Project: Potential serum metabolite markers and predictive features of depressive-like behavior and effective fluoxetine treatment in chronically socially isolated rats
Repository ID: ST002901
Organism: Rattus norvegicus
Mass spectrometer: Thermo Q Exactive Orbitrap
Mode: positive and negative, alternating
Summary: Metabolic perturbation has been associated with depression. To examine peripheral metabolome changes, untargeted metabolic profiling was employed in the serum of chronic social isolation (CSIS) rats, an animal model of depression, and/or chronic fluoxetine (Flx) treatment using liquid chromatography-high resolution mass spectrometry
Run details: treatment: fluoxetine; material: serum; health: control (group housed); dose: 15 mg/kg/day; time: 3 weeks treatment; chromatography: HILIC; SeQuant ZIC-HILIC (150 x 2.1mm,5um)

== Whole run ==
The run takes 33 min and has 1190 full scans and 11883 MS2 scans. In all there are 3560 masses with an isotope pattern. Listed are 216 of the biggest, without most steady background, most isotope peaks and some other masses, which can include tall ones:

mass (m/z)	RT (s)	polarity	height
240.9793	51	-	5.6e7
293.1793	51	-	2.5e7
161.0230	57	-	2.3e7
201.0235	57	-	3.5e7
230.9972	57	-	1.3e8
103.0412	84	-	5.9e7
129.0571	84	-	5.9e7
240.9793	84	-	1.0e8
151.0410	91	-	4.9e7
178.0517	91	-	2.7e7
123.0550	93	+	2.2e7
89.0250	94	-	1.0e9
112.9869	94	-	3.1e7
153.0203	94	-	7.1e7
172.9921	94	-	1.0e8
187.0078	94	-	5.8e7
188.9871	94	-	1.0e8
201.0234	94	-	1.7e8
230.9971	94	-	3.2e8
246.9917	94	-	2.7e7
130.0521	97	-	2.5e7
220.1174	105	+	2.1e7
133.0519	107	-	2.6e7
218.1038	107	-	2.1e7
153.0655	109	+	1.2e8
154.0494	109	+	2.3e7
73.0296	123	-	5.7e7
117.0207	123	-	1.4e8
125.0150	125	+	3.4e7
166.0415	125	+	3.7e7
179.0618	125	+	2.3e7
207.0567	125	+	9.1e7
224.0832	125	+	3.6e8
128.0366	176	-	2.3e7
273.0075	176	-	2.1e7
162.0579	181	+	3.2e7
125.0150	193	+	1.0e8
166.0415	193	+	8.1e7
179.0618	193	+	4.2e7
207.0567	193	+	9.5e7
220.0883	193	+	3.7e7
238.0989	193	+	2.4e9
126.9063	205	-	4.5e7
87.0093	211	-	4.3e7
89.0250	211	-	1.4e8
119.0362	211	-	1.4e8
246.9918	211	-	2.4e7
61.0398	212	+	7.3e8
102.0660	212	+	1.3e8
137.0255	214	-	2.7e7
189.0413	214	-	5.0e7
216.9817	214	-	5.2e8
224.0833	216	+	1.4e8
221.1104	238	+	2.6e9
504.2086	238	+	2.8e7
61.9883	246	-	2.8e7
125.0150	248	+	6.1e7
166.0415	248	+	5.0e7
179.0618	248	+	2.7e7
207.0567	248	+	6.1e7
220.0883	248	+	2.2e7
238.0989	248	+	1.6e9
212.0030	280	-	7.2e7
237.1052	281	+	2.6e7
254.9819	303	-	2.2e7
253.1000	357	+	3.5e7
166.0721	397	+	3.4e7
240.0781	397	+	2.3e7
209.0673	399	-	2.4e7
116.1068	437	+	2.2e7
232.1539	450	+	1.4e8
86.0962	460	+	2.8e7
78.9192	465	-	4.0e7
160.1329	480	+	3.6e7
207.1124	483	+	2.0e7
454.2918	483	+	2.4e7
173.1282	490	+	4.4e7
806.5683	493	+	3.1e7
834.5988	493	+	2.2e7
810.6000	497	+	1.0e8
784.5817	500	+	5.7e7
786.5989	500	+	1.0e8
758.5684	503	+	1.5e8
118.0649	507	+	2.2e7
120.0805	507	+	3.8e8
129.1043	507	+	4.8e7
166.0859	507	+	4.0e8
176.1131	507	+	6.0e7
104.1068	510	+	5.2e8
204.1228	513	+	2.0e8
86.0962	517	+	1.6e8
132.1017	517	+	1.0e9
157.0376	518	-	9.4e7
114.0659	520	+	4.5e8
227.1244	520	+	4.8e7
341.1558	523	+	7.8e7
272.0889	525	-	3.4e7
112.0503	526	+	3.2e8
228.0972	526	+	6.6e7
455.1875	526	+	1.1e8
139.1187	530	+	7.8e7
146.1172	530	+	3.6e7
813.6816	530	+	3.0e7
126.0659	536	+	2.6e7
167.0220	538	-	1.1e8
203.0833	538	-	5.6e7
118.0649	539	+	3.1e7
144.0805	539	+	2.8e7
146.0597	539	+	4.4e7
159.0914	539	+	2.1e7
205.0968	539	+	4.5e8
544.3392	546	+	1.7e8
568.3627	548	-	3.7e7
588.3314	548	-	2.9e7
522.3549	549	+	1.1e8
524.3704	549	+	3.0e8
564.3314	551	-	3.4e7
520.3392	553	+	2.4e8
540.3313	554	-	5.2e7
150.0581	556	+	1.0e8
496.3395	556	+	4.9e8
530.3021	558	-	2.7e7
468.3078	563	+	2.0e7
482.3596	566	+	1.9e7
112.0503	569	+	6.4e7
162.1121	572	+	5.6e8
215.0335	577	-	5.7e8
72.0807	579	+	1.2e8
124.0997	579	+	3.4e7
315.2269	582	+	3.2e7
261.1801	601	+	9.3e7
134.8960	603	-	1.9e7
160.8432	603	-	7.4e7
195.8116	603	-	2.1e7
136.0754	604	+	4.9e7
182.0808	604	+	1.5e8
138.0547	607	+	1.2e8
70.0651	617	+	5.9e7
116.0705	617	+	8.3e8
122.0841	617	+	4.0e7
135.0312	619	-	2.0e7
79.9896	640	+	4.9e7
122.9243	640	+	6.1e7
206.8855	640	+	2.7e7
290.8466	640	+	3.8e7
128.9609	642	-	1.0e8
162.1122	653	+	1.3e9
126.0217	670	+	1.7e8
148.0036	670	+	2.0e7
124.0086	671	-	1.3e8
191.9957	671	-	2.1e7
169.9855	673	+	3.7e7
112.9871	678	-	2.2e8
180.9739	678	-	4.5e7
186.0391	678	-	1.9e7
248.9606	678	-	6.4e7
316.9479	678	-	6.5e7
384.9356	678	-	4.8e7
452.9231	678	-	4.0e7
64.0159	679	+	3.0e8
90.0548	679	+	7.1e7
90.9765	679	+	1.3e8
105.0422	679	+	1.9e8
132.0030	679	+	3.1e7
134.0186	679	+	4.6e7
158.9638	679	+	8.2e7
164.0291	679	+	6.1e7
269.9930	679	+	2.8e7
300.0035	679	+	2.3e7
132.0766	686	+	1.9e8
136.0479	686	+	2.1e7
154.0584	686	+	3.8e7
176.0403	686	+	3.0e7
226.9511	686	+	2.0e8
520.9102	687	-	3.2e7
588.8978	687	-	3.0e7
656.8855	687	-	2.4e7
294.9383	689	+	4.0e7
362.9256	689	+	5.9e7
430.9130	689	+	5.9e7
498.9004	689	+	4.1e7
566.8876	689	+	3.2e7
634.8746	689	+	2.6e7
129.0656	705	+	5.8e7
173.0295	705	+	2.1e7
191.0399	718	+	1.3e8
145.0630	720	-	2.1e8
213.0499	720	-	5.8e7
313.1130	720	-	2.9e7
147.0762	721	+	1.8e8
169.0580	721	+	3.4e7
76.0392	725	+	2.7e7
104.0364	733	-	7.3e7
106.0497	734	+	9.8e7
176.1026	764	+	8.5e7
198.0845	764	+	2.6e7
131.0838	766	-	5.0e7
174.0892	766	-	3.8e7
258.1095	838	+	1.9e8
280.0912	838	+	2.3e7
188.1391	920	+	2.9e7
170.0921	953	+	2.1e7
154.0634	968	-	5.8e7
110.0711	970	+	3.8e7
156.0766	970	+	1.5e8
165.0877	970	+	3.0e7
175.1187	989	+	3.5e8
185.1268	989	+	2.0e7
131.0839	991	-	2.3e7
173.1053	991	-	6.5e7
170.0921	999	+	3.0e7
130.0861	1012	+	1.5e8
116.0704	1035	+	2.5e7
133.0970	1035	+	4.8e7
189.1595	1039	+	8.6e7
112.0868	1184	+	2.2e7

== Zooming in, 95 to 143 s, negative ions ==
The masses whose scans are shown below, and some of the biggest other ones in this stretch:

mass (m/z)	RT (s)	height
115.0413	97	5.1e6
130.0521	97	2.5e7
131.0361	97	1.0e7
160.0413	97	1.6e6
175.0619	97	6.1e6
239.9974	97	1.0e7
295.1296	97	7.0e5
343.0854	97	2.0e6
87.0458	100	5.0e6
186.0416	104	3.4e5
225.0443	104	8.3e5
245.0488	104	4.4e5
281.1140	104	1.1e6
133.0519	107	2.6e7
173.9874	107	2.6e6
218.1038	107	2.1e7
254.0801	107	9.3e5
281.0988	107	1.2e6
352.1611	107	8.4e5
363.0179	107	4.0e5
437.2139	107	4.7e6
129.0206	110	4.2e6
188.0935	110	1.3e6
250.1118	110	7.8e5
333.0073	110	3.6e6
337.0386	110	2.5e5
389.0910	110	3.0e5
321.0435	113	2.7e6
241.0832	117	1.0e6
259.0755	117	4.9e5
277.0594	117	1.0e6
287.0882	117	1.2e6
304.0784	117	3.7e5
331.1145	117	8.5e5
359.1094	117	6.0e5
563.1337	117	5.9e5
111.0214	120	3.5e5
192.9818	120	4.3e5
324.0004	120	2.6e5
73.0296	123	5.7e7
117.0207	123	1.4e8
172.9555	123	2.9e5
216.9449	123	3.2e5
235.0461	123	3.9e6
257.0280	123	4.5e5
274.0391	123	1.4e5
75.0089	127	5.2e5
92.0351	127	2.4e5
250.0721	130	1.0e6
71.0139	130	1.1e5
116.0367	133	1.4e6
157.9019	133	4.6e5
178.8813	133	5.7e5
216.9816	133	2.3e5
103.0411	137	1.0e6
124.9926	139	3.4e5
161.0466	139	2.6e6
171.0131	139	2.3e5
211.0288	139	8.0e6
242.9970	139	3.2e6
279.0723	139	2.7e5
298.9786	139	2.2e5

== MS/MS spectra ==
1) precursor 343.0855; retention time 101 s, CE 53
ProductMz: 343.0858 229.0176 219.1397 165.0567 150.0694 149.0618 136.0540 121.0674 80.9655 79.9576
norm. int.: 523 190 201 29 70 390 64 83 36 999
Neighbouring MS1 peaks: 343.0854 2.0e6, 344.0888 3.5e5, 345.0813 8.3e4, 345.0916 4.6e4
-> Likely formula C15H20O7S ([M-H]-, ion C15H19O7S-).
Fragment ions:
343.0858 C15H19O7S- precursor
229.0176 C9H9O5S-
219.1397 C14H19O2-
149.0618 C9H9O2-
Chance of each structure for C15H20O7S [M-H]-:
gamma-CEHC sulfate, Cc1c(OS(=O)(=O)O)cc2c(c1C)OC(C)(CCC(=O)O)CC2, p=0.50
not listed, p=0.50

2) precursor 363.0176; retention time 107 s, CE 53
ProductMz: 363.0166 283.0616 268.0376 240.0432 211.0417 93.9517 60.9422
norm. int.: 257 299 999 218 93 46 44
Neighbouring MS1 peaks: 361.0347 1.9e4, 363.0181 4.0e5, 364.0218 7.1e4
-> Likely formula C16H12O8S ([M-H]-, ion C16H11O8S-).
Fragment ions:
363.0166 C16H11O8S- precursor
283.0616 C16H11O5- (SO3 lost)
268.0376 C15H8O5-•
240.0432 C14H8O4-•
211.0417 C13H7O3-

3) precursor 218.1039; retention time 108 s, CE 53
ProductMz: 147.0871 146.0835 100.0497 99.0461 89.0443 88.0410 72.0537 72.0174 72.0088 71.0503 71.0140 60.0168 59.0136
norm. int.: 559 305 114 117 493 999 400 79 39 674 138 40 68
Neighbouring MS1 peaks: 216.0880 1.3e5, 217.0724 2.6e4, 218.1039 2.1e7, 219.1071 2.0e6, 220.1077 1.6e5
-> [M-H]- of C9H17NO5, probably pantothenic acid, CC(C)(CO)C(O)C(=O)NCCC(=O)O. Likely class: Organooxygen compounds.
Fragment ions:
146.0835 C6H12NO3- from *NC(=O)C(O)C(C)(C)CO
99.0461 C5H7O2-
88.0410 C3H6NO2-
71.0503 C4H7O- from *C(C)(C)CO
71.0140 C3H3O2-
59.0136 C2H3O2- acetate or sugar cross-ring ion
Chance of each structure for C9H17NO5 [M-H]-:
pantothenic acid, CC(C)(CO)C(O)C(=O)NCCC(=O)O, p=0.72
CC(C)(CO)C(O)C(=O)OCCC(N)=O, p=0.06
3-[(2,5-dihydroxy-4-methylpentanoyl)amino]propanoic acid, CC(CO)CC(O)C(=O)NCCC(=O)O, p=0.03
not listed, p=0.19

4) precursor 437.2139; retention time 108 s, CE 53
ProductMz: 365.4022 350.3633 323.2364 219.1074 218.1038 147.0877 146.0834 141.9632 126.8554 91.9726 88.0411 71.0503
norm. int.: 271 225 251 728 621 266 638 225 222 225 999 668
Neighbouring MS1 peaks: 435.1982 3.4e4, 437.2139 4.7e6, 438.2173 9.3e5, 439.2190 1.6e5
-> Comes out with scan 3, and together they fit one molecule, C9H17NO5, as [M-H]- there and [2M-H]- here. So this ion is probably C18H33N2O10-.
Fragment ions:
218.1038 C9H16NO5-
146.0834 C6H12NO3-
88.0411 C3H6NO2-
71.0503 C4H7O-

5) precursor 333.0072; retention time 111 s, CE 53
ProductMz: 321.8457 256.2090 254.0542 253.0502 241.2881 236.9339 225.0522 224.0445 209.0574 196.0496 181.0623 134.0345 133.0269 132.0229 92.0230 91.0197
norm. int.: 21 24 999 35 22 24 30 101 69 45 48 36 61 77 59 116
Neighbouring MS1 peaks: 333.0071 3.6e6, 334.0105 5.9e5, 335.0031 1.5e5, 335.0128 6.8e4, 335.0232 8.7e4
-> The ion is C15H9O7S-. A better scan would help confirm this. Much of the strong signal is not assigned to this ion.

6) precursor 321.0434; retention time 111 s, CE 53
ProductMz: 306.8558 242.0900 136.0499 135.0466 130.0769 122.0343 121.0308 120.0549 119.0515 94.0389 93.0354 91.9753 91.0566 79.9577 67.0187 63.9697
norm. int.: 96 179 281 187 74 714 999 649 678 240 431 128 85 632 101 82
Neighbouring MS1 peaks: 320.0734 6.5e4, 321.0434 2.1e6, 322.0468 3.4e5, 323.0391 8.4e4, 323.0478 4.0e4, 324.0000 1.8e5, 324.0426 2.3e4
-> Likely formula C15H14O6S ([M-H]-, ion C15H13O6S-).
Fragment ions:
135.0466 C8H7O2-
121.0308 C7H5O2-
119.0515 C8H7O-
93.0354 C6H5O-
91.0566 C7H7-
67.0187 C4H3O-
Chance of each structure for C15H14O6S [M-H]-:
O=S(=O)(O)Oc1ccc(C2COc3cc(O)ccc3C2)cc1, p=0.23
O=S(=O)(O)Oc1cccc(C2COc3cc(O)ccc3C2)c1 (in silico), p=0.06
not listed, p=0.71

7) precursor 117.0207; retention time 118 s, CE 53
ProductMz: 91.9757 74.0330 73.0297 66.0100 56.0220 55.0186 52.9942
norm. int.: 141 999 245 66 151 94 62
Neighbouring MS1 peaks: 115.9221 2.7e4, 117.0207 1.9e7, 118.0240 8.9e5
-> Not annotated.

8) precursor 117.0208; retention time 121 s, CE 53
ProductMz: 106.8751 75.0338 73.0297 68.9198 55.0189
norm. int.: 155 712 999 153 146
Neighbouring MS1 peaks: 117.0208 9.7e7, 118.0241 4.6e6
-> Unknown.

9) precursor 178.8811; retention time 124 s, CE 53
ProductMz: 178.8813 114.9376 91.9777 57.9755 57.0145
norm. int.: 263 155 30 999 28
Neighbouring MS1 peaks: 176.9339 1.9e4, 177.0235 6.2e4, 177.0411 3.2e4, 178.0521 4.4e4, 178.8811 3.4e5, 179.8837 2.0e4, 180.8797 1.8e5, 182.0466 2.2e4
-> Reads as inorganic or metal-containing ion. A better scan would help confirm this.

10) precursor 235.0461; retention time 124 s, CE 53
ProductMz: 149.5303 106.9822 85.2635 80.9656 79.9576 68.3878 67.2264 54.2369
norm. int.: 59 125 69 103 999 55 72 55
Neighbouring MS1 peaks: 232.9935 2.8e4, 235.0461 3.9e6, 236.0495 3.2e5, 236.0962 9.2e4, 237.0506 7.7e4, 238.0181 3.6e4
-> The ion is C8H11O8-. A better scan would help confirm this. Much of the strong signal is not assigned to this ion.

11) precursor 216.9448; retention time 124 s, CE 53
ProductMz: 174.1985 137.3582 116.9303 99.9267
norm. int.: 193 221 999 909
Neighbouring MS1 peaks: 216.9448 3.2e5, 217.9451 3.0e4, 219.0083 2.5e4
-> Reads as inorganic or metal-containing ion. A better scan would help confirm this.

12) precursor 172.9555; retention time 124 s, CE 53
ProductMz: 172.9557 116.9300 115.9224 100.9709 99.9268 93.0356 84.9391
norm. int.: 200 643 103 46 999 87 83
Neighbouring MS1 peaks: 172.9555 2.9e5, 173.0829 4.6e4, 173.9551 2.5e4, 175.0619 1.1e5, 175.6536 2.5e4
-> Reads as inorganic or metal-containing ion.

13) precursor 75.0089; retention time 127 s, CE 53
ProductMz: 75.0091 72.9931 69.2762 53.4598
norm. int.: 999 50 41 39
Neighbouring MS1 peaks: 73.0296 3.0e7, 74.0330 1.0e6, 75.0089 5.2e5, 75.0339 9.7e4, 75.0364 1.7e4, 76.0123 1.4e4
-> The ion is C2H3O3-. A better scan would help confirm this.

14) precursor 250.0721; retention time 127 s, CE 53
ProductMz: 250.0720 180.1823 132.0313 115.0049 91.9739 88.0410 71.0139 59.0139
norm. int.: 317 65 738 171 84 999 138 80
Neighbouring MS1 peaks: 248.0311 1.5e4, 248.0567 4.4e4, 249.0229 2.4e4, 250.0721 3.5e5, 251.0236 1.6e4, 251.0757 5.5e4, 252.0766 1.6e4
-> [M-H]- of C12H13NO5, probably Phenylacetylaspartic acid, O=C(O)CC(NC(=O)Cc1ccccc1)C(=O)O. Likely class: Carboxylic acids and derivatives.
Fragment ions:
250.0720 C12H12NO5- precursor
132.0313 C4H6NO4- from *NC(CC(=O)O)C(=O)O
115.0049 C4H3O4- from *C(CC(=O)O)C(=O)O
88.0410 C3H6NO2-
71.0139 C3H3O2-
59.0139 C2H3O2- acetate or sugar cross-ring ion
Chance of each structure for C12H13NO5 [M-H]-:
Phenylacetylaspartic acid, O=C(O)CC(NC(=O)Cc1ccccc1)C(=O)O, p=0.84
not listed, p=0.16

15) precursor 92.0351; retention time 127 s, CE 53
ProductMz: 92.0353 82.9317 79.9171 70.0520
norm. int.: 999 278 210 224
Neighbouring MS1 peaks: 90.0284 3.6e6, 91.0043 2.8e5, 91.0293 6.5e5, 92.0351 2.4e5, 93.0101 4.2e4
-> Tentative composition C2H6NO3-.

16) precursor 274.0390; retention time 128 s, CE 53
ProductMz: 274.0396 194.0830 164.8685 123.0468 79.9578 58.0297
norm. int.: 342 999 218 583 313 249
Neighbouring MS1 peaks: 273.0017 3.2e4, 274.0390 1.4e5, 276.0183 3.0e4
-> Likely formula C10H13NO6S ([M-H]-, ion C10H12NO6S-). Likely class: Organic sulfuric acids and derivatives.
Fragment ions:
274.0396 C10H12NO6S- precursor
194.0830 C10H12NO3- (SO3 lost)
58.0297 C2H4NO-
Chance of each structure for C10H13NO6S [M-H]-:
CC(=O)NCCc1ccc(OS(=O)(=O)O)c(O)c1 (in silico), p=0.06
CC(=O)NCCc1ccc(O)c(OS(=O)(=O)O)c1 (in silico), p=0.05
not listed, p=0.89

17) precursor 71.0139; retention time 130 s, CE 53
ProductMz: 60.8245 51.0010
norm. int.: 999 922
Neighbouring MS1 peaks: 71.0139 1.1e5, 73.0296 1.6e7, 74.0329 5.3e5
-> Tentative composition C3H3O2-. Another ion of the same compound would help confirm this. Much of the strong signal is not assigned to this ion.

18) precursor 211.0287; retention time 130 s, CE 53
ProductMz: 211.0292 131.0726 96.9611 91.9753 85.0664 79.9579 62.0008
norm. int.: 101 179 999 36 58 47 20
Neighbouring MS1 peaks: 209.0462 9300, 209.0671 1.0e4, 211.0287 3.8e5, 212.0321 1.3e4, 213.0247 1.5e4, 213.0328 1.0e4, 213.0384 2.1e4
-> Reads as inorganic or metal-containing ion.

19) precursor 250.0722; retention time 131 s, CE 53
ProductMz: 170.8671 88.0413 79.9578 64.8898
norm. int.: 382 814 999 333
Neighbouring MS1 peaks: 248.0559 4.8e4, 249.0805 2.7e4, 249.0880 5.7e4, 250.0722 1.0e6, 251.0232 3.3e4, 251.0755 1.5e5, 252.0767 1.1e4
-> The ion is C12H12NO5-. A better scan would help confirm this. Much of the strong signal is not assigned to this ion.

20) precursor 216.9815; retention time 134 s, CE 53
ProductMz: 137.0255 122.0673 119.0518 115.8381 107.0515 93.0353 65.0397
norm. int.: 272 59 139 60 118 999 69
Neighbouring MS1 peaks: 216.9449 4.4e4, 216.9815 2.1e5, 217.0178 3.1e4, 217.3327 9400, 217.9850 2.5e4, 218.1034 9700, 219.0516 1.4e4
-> Tentative composition C7H5O6S-.
Fragment ions:
137.0255 C7H5O3- (SO3 lost)
93.0353 C6H5O-
65.0397 C5H5-

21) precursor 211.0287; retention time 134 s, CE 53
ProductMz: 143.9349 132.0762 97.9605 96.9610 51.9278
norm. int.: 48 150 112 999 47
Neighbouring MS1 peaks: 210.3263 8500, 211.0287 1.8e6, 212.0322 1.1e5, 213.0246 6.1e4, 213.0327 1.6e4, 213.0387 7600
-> Reads as inorganic or metal-containing ion.

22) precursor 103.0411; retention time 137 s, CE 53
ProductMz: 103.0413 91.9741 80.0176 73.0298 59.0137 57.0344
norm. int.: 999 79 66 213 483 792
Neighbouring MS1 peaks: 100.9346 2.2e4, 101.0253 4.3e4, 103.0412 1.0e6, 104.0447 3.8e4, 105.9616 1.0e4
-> Unknown.

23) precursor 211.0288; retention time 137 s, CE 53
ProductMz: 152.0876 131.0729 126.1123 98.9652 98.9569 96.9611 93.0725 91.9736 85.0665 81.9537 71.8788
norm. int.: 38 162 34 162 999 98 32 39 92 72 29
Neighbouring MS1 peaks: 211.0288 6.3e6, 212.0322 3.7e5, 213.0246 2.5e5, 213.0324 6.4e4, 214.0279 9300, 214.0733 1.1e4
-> Reads as inorganic or metal-containing ion.

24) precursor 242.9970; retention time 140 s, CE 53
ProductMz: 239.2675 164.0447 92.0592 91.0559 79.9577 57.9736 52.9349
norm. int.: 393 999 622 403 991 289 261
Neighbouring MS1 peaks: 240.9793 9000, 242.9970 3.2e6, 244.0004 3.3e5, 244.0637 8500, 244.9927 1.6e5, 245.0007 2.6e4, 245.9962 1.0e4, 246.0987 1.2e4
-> Likely formula C9H8O6S ([M-H]-, ion C9H7O6S-). Much of the strong signal is not assigned to this ion.

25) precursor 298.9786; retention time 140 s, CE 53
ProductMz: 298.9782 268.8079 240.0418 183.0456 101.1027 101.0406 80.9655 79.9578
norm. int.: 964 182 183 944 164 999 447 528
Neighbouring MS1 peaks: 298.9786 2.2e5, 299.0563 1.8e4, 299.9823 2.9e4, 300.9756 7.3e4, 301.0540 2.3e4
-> Tentative composition C12H8ClO5S-. Likely class: Organic sulfuric acids and derivatives.
Fragment ions:
298.9782 C12H8ClO5S- precursor
183.0456 C12H7O2-
101.0406 C8H5-
80.9655 HO3S-

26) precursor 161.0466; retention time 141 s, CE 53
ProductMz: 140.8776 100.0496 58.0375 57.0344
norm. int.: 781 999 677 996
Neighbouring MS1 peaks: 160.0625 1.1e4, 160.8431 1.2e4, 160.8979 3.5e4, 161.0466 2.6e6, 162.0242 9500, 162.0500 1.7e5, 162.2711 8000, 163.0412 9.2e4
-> Tentative composition C7H5N4O-. Much of the strong signal is not assigned to this ion.

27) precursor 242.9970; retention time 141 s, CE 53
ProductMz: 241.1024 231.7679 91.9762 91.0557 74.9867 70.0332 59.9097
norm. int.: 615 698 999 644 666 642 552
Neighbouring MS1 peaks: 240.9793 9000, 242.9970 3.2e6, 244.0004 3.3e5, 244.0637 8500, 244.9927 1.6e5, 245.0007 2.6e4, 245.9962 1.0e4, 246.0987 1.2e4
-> The ion is C9H7O6S-. A better scan would help confirm this. Much of the strong signal is not assigned to this ion.

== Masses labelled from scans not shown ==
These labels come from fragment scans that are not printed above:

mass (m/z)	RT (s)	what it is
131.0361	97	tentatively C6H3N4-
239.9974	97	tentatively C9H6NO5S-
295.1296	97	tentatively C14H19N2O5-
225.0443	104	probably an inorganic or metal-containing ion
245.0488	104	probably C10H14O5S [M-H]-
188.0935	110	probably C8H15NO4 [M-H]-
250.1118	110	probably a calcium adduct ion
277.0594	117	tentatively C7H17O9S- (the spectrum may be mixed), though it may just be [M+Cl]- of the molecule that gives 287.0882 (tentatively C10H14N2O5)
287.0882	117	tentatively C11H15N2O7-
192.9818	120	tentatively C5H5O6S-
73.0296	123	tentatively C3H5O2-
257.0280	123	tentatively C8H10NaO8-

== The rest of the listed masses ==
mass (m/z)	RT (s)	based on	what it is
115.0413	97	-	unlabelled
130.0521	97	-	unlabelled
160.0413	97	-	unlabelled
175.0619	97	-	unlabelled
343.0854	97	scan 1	probably C15H20O7S [M-H]-
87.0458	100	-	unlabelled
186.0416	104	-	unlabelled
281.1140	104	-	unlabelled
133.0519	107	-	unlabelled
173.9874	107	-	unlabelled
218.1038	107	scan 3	likely pantothenic acid, C9H17NO5 [M-H]-
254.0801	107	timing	probably [M+Cl]- of the molecule that gives 218.1038 (likely pantothenic acid)
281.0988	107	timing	probably [M+NO3]- of the molecule that gives 218.1038 (likely pantothenic acid)
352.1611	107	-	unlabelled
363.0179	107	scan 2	probably C16H12O8S [M-H]-
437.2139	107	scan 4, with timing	probably [2M-H]- of the molecule that gives 218.1038 (likely pantothenic acid)
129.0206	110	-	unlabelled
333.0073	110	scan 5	probably C15H9O7S- (the spectrum may be mixed)
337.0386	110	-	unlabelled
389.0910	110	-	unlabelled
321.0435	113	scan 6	probably C15H14O6S [M-H]-
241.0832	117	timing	probably [M-H]- of the molecule that gives 287.0882 (tentatively C10H14N2O5)
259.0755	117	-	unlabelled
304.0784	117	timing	probably [M+NO3]- of the molecule that gives 287.0882 (tentatively C10H14N2O5)
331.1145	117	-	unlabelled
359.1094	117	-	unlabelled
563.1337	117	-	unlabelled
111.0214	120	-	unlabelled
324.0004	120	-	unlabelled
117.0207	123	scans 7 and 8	unlabelled
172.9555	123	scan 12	probably an inorganic or metal-containing ion
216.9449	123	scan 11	probably an inorganic or metal-containing ion
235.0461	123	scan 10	probably C8H11O8- (the spectrum may be mixed)
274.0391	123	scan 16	probably C10H13NO6S [M-H]-
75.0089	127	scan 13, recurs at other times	probably C2H3O3- (perhaps background, or a peak's tail)
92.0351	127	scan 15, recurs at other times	tentatively C2H6NO3- (perhaps background, or a peak's tail)
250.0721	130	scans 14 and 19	likely Phenylacetylaspartic acid, C12H13NO5 [M-H]-
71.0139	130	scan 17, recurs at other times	tentatively C3H3O2- (the spectrum may be mixed) (perhaps background, or a peak's tail)
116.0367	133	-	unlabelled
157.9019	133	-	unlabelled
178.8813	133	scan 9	probably an inorganic or metal-containing ion
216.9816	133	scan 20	tentatively C7H5O6S-
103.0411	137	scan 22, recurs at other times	unlabelled (perhaps background, or a peak's tail)
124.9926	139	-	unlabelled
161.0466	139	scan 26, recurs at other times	tentatively C7H5N4O- (the spectrum may be mixed) (perhaps background, or a peak's tail)
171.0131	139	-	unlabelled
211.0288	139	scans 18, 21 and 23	probably an inorganic or metal-containing ion
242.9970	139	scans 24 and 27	probably C9H8O6S [M-H]- (the spectrum may be mixed)
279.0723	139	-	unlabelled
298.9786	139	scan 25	tentatively C12H8ClO5S-

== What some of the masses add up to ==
- At 107 s, 4 masses probably come from one molecule, likely pantothenic acid (C9H17NO5): 218.1038 [M-H]-, 254.0801 [M+Cl]-, 281.0988 [M+NO3]- and 437.2139 [2M-H]-.
- At 117 s, 3 masses probably come from one molecule, C10H14N2O5: 287.0882 [M+HCOO]-, 241.0832 [M-H]- and 304.0784 [M+NO3]-.